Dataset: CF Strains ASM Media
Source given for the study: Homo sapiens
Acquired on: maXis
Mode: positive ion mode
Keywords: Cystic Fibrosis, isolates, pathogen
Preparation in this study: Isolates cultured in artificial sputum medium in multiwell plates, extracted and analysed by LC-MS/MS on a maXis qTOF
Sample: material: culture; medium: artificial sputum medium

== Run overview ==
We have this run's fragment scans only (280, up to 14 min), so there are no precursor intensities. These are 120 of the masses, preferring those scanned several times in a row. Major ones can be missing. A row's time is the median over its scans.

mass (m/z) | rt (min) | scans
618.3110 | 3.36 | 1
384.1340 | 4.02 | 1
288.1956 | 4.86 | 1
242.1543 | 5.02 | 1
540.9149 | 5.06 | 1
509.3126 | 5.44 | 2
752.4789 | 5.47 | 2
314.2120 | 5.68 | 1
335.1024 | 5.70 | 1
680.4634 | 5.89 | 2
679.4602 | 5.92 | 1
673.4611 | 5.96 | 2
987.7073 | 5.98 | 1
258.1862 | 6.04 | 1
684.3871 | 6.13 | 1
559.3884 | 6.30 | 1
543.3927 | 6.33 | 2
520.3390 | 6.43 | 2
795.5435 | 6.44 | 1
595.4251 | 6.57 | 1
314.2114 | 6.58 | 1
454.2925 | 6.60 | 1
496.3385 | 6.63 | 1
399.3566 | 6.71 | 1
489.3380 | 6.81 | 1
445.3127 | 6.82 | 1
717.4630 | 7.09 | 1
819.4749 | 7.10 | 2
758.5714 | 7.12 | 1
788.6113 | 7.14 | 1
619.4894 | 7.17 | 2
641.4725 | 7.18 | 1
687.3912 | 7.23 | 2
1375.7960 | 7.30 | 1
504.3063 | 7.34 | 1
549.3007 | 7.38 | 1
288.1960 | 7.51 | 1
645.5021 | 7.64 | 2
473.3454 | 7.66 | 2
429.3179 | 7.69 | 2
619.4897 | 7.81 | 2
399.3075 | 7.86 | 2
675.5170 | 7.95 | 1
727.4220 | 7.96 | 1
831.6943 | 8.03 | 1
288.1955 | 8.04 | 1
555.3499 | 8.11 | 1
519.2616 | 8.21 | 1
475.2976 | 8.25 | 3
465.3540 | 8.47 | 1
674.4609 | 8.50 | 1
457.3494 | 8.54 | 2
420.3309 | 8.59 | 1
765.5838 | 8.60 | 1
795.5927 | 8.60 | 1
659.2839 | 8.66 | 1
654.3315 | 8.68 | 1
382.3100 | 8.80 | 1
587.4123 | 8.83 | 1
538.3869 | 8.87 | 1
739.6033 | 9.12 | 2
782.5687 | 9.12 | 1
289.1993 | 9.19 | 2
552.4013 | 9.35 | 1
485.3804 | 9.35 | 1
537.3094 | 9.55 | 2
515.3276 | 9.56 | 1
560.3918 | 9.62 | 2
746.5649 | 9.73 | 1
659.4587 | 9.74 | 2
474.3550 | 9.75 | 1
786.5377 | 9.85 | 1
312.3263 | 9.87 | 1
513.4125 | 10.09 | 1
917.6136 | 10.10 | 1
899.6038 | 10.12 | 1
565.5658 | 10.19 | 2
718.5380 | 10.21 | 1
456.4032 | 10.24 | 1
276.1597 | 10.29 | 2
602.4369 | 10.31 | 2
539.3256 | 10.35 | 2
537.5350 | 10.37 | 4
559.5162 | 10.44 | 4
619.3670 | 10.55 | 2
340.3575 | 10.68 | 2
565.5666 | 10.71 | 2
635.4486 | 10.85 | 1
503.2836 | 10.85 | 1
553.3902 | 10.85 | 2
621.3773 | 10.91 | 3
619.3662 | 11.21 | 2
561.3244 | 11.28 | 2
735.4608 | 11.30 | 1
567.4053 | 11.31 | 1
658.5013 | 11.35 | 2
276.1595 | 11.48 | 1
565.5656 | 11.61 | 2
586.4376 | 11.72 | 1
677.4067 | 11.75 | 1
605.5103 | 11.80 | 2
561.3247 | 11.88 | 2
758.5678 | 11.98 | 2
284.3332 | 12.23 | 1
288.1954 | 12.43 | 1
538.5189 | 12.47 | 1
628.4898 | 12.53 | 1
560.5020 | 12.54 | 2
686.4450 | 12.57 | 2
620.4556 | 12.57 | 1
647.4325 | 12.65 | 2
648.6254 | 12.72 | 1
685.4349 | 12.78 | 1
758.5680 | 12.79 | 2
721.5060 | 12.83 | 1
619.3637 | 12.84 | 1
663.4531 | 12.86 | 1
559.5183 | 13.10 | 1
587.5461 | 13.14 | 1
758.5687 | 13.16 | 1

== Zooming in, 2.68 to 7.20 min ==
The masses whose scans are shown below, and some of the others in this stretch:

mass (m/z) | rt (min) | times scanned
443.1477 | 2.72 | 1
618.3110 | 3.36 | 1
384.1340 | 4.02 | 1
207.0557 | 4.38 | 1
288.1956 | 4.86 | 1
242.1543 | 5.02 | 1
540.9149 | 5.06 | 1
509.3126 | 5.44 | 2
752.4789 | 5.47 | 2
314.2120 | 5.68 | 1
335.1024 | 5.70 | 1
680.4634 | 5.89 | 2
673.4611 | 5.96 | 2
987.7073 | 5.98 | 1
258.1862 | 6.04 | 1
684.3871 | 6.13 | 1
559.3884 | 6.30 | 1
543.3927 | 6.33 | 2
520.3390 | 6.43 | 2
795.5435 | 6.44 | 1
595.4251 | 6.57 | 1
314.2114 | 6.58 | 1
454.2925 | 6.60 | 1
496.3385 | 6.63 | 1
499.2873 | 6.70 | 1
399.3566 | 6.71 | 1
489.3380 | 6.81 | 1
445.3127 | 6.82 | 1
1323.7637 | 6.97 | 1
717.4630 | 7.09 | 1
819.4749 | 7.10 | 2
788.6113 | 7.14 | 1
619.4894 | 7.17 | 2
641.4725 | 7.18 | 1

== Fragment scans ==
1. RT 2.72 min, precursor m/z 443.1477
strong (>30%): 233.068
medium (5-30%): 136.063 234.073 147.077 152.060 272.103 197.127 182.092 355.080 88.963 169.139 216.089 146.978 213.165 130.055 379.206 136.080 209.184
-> Tentatively Pyocyanin, C[n+]1c2ccccc2nc2c([O-])cccc21 (C13H10N2O, [2M+Na]+). Another ion of the same compound would help confirm this. Estimated probability 0.58.
Fragment ions: 272.103 C17H15NNaO+; 233.068 C13H10N2NaO+; 182.092 C8H12N3O2+

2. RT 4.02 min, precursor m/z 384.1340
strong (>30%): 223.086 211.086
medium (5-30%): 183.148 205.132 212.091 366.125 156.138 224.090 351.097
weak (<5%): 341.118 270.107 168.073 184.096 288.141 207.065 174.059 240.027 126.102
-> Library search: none. Formula: undetermined. Precursor loses H2O to 366.125.

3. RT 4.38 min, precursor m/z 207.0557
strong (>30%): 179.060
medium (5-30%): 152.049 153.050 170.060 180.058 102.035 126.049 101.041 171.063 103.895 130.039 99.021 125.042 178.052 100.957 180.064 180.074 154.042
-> Ion formula C13H7N2O+; adduct and structure open. Some main peaks are unassigned, so the spectrum may be mixed.

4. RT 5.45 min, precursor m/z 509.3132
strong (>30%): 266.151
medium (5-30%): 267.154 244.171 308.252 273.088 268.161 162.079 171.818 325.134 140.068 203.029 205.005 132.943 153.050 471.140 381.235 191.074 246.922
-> Ion formula probably C32H42N2NaO2+. This scan alone may not settle the call. Estimated probability 0.75.
Fragment ions: 381.235 C27H29N2+; 325.134 C20H18N2NaO+; 273.088 C17H14NaO2+; 266.151 C16H21NNaO+; 244.171 C16H22NO+; 140.068 C5H11NNaO2+

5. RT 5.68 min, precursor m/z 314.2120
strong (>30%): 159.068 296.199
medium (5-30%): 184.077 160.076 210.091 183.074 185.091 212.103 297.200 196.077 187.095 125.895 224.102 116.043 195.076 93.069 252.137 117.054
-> Likely formula C20H27NO2 ([M+H]+, ion C20H28NO2+). Estimated probability 0.79. Class: Quinolines and derivatives.
Fragment ions: 296.199 C20H26NO+; 252.137 C17H18NO+; 184.077 C12H10NO+; 160.076 C10H10NO+; 93.069 C7H9+

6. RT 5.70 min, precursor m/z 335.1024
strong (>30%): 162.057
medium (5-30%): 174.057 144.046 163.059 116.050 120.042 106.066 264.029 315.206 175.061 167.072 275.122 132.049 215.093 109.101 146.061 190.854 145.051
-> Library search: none. Formula: undetermined. Fragments with one fitting formula: 116.050 C8H6N+, 106.066 C7H8N+.

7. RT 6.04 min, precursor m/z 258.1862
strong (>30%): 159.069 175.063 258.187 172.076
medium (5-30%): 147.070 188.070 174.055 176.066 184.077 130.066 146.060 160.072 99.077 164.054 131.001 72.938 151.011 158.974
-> Likely formula C17H23NO ([M+H]+, ion C17H24NO+). This scan alone may not settle the call. Estimated probability 0.72.
Possible structures for C17H23NO [M+H]+ (probability): 0.11 2-n-octyl-4-hydroxyquinoline, CCCCCCCCc1cc(=O)c2ccccc2[nH]1; 0.89 something else
Fragment ions: 258.187 C17H24NO+ (precursor); 172.076 C11H10NO+; 146.060 C9H8NO+; 130.066 C9H8N+

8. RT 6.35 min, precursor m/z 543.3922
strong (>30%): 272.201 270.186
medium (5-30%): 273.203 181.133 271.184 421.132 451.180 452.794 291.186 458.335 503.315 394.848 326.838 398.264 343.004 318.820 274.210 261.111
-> Ion formula probably C36H51N2O2+. This scan alone may not settle the call.

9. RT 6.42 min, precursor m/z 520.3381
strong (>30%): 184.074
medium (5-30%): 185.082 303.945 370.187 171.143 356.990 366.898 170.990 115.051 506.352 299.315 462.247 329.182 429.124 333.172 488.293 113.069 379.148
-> Tentatively the lipid LPC 18:2 (C26H50NO7P, [M+H]+). Estimated probability 0.58.
Fragment ions: 185.082 C9H13O4+; 184.074 C5H15NO4P+

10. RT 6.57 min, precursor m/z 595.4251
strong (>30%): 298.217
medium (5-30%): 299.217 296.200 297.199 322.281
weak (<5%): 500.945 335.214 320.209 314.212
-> Ion formula probably C40H55N2O2+. This scan alone may not settle the call. Estimated probability 0.79.
Fragment ions: 335.214 C22H27N2O+; 314.212 C20H28NO2+; 298.217 C20H28NO+; 297.199 C19H25N2O+; 296.200 C20H26NO+

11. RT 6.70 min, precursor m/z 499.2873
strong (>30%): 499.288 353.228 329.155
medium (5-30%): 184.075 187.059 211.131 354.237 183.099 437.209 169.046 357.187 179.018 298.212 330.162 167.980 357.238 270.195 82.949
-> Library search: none. Formula: undetermined. Precursor loses C6H10O4 to 353.228.

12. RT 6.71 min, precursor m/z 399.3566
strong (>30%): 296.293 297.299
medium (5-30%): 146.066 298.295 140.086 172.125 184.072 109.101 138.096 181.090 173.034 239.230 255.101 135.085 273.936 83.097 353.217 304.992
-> Likely formula C23H46N2O3 ([M+H]+, ion C23H47N2O3+). Estimated probability 0.90. Class: Carboxylic acids and derivatives.
Possible structures for C23H46N2O3 [M+H]+ (probability): 0.49 pendecamaine, CCCCCCCCCCCCCCCC(=O)NCCC[N+](C)(C)CC(=O)[O-]; 0.51 something else
Fragment ions: 296.293 C19H38NO+; 109.101 C8H13+

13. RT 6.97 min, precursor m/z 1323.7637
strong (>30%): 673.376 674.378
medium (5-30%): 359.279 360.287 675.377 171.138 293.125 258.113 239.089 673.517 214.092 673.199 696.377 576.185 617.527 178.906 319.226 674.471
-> Ion formula probably C64H116NaO26+. Another ion of the same compound would help confirm this. Some main peaks are unassigned, so the spectrum may be mixed.

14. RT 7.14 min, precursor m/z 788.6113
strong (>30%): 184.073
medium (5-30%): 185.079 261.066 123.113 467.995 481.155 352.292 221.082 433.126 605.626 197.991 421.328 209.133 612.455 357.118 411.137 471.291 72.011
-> Tentatively the lipid PC 36:1 (C44H86NO8P, [M+H]+). This scan alone may not settle the call. Estimated probability 0.61.
Fragment ions: 605.626 C41H81O2+; 421.328 C26H45O4+; 261.066 C14H14O3P+; 221.082 C12H13O4+; 209.133 C16H17+; 185.079 C9H13O4+; 184.073 C5H15NO4P+

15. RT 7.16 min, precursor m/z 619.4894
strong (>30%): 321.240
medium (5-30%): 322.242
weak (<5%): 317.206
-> Ion formula probably C36H68NaO6+. Estimated probability 0.82.

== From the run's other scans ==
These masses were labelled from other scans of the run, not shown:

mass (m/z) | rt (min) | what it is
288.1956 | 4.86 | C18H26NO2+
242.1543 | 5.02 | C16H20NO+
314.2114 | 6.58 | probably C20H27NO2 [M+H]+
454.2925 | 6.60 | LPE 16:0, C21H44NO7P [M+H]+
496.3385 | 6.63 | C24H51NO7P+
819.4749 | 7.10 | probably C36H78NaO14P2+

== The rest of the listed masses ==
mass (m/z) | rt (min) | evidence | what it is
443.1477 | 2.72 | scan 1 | tentatively Pyocyanin, C13H10N2O [2M+Na]+
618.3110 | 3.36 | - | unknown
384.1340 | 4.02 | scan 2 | unknown
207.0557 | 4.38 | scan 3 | probably C13H7N2O+ (the spectrum may be mixed)
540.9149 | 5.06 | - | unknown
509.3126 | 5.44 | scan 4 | tentatively C32H42N2NaO2+
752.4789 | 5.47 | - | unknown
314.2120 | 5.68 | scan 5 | probably C20H27NO2 [M+H]+
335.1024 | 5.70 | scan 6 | unknown
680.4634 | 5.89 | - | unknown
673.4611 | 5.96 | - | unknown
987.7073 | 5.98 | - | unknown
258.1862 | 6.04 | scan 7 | probably C17H23NO [M+H]+
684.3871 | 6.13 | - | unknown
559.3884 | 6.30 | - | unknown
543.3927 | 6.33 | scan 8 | tentatively C36H51N2O2+
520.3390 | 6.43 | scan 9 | tentatively LPC 18:2, C26H50NO7P [M+H]+
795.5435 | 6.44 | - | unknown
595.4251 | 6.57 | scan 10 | tentatively C40H55N2O2+
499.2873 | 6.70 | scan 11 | unknown
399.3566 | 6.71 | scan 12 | probably C23H46N2O3 [M+H]+
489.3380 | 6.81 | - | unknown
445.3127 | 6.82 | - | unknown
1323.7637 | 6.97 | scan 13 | tentatively C64H116NaO26+ (the spectrum may be mixed)
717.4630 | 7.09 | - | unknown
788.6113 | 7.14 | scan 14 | tentatively PC 36:1, C44H86NO8P [M+H]+
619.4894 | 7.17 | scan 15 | tentatively C36H68NaO6+
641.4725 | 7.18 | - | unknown